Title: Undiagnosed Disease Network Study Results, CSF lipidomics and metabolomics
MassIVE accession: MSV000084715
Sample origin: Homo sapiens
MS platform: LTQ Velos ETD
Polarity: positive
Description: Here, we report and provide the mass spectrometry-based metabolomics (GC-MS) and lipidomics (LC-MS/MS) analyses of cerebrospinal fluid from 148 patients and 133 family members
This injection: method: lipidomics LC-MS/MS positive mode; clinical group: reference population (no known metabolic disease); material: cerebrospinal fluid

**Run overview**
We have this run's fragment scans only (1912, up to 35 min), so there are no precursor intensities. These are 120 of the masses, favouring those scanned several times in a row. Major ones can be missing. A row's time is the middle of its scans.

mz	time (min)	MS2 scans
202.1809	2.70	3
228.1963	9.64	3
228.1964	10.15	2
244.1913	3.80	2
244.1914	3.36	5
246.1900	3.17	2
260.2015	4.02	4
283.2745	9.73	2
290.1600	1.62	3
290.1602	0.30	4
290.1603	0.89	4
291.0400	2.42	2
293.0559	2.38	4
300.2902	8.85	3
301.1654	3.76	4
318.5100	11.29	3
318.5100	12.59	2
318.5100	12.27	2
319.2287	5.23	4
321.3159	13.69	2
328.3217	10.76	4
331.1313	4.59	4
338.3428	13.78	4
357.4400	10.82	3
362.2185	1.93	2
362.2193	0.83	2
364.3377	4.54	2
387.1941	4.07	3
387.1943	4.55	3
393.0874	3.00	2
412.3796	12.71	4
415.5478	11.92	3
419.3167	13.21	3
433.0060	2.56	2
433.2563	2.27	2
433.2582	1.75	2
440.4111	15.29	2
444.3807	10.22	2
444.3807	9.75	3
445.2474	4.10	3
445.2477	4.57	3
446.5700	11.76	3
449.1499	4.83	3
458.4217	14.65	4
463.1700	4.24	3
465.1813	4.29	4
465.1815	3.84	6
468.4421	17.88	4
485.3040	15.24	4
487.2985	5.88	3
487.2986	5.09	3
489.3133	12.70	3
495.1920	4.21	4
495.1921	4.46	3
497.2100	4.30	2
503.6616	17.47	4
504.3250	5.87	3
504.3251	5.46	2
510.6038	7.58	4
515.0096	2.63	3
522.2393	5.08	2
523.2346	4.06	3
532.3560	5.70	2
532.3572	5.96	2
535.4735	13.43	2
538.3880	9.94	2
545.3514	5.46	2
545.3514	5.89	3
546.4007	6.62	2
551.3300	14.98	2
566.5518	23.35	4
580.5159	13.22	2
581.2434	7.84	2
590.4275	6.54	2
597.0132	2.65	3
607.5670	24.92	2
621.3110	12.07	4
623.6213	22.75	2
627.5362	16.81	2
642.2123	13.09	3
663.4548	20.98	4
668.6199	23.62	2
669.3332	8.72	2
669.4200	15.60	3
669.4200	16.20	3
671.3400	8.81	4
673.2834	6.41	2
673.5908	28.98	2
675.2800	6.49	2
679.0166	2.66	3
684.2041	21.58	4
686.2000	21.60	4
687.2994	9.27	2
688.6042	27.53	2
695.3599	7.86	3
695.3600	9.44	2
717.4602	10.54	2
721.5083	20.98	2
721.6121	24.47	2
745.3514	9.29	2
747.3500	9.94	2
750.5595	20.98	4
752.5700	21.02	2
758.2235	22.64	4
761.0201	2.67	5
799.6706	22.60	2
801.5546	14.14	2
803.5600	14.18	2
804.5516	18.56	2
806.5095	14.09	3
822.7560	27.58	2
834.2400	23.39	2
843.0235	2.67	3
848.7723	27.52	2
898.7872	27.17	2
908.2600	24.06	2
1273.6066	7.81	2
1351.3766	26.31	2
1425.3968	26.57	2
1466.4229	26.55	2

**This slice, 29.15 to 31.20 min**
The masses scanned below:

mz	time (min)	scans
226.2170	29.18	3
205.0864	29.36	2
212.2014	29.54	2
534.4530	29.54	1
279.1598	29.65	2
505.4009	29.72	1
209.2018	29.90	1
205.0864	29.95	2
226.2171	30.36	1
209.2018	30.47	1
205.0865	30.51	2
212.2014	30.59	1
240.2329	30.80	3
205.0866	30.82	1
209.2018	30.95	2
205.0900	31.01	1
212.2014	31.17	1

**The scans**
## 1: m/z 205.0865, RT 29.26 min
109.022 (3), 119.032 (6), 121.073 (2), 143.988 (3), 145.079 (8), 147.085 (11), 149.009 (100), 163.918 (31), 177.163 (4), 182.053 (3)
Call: Best ion formula, uncertain: C12H13O3+. A better scan would help confirm this. Some main peaks are unassigned, so the spectrum may be mixed.

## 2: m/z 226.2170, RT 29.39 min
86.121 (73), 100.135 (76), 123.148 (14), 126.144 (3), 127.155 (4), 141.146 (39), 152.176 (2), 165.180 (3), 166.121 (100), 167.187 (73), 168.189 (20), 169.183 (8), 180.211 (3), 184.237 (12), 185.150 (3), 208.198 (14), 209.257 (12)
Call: Best ion formula, uncertain: C14H28NO+. A better scan would help confirm this. Some main peaks are unassigned, so the spectrum may be mixed.

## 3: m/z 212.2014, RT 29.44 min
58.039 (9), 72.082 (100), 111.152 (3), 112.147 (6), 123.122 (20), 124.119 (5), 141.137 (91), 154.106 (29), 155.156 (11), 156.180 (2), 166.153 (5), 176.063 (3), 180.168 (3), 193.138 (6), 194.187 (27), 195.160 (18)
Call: Best ion formula, uncertain: C13H26NO+.

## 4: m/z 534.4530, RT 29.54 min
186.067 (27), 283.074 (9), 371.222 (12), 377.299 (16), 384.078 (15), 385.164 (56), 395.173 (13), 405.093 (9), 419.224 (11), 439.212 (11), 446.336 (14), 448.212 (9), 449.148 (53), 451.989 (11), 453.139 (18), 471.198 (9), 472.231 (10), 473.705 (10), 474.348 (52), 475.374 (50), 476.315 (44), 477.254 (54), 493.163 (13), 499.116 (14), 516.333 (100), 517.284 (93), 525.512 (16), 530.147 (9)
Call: Best ion formula, uncertain: C33H60NO4+. A better scan would help confirm this.

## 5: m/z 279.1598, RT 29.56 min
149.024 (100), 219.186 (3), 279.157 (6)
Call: Likely formula C16H22O4 ([M+H]+, ion C16H23O4+). Likely class: Benzene and substituted derivatives.
Peaks:
149.024 C8H5O3+
Ranked candidates for C16H22O4 [M+H]+:
0.35 Dibutyl phthalate, CCCCOC(=O)c1ccccc1C(=O)OCCCC
0.07 Diisobutyl phthalate, CC(C)COC(=O)c1ccccc1C(=O)OCC(C)C
0.06 Octyl hydrogen phthalate, CCCCCCCCOC(=O)c1ccccc1C(=O)O
0.52 other

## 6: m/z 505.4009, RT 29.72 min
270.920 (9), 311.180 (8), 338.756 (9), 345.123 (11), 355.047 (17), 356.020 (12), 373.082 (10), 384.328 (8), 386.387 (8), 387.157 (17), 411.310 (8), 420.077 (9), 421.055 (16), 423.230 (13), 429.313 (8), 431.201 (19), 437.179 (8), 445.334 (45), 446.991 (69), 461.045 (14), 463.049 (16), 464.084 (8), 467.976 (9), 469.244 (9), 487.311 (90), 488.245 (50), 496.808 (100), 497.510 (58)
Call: Best ion formula, uncertain: C30H53N2O4+. A better scan would help confirm this. Some main peaks are unassigned, so the spectrum may be mixed.

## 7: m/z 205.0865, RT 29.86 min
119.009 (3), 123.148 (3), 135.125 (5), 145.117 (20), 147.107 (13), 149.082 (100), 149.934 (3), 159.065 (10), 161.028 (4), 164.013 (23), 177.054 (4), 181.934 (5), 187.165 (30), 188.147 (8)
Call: Best ion formula, uncertain: C12H13O3+. A better scan would help confirm this. Some main peaks are unassigned, so the spectrum may be mixed.

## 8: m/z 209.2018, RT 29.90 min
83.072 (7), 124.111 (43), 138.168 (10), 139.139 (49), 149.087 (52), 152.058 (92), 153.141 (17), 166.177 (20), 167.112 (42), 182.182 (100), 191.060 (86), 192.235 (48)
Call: Ion formula C13H25N2+; adduct and structure open. A better scan would help confirm this.

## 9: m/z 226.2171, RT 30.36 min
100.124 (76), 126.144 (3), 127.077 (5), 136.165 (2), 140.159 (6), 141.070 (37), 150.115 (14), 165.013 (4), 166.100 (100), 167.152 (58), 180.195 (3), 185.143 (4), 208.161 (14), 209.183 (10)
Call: Best ion formula, uncertain: C14H28NO+. A better scan would help confirm this.

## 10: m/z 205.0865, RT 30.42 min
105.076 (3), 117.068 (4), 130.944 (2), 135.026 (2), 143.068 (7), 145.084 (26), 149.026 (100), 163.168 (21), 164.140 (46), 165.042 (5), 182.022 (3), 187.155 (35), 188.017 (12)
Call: Ion formula C12H13O3+; adduct and structure open. A better scan would help confirm this. Some main peaks are unassigned, so the spectrum may be mixed.

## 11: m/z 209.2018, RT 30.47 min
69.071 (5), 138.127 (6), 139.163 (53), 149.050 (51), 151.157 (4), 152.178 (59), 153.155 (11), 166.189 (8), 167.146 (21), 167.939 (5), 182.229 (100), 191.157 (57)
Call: Ion formula C13H25N2+; adduct and structure open. A better scan would help confirm this.

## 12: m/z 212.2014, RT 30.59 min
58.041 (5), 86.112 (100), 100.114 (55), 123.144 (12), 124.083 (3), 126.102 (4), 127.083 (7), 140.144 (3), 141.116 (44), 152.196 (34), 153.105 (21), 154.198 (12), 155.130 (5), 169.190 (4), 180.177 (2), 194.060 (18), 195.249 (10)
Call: Likely formula C13H25NO ([M+H]+, ion C13H26NO+).

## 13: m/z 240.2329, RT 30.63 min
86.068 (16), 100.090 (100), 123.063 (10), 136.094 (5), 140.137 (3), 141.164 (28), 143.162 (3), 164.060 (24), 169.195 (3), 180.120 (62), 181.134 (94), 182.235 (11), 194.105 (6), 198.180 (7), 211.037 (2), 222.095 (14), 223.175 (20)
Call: Best ion formula, uncertain: C15H30NO+. A better scan would help confirm this.

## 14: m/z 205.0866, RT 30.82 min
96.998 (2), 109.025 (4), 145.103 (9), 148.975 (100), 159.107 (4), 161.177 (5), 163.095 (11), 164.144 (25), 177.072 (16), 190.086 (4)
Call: Best ion formula, uncertain: C12H13O3+. A better scan would help confirm this. Some main peaks are unassigned, so the spectrum may be mixed.

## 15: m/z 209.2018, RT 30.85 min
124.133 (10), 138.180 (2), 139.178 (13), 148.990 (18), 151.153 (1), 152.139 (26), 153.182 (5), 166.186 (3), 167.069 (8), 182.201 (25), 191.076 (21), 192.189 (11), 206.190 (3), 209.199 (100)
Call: Ion formula C13H25N2+; adduct and structure open. A better scan would help confirm this.

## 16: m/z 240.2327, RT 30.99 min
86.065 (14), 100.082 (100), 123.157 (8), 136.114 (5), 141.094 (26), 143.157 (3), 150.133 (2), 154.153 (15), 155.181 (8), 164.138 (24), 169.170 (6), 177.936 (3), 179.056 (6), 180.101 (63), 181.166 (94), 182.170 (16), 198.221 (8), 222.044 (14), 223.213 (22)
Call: Best ion formula, uncertain: C15H30NO+. A better scan would help confirm this.

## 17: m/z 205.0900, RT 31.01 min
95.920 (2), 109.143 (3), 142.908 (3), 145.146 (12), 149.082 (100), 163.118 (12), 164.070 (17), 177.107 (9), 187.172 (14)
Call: Unknown.

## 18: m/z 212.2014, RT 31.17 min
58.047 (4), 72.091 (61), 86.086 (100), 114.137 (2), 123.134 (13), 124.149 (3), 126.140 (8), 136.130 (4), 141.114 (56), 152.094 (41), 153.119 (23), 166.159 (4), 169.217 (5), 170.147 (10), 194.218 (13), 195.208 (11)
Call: Best ion formula, uncertain: C13H26NO+. A better scan would help confirm this.

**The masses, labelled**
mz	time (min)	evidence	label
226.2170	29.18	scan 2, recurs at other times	tentatively C14H28NO+ (the spectrum may be mixed) (perhaps background, or a peak's tail)
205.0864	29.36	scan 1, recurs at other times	tentatively C12H13O3+ (the spectrum may be mixed) (perhaps background, or a peak's tail)
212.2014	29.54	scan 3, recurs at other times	tentatively C13H26NO+ (perhaps background, or a peak's tail)
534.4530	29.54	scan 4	tentatively C33H60NO4+
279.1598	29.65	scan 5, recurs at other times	probably C16H22O4 [M+H]+ (perhaps background, or a peak's tail)
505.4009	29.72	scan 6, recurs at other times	tentatively C30H53N2O4+ (the spectrum may be mixed) (perhaps background, or a peak's tail)
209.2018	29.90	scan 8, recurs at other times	probably C13H25N2+ (perhaps background, or a peak's tail)
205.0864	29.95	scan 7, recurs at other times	tentatively C12H13O3+ (the spectrum may be mixed) (perhaps background, or a peak's tail)
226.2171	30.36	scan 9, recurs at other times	tentatively C14H28NO+ (perhaps background, or a peak's tail)
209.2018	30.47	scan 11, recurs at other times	probably C13H25N2+ (perhaps background, or a peak's tail)
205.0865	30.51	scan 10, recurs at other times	probably C12H13O3+ (the spectrum may be mixed) (perhaps background, or a peak's tail)
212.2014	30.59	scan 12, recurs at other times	probably C13H25NO [M+H]+ (perhaps background, or a peak's tail)
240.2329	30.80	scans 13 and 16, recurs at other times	tentatively C15H30NO+ (perhaps background, or a peak's tail)
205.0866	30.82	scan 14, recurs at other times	tentatively C12H13O3+ (the spectrum may be mixed) (perhaps background, or a peak's tail)
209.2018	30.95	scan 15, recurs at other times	probably C13H25N2+ (perhaps background, or a peak's tail)
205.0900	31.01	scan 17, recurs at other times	unknown (perhaps background, or a peak's tail)
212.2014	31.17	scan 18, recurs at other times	tentatively C13H26NO+ (perhaps background, or a peak's tail)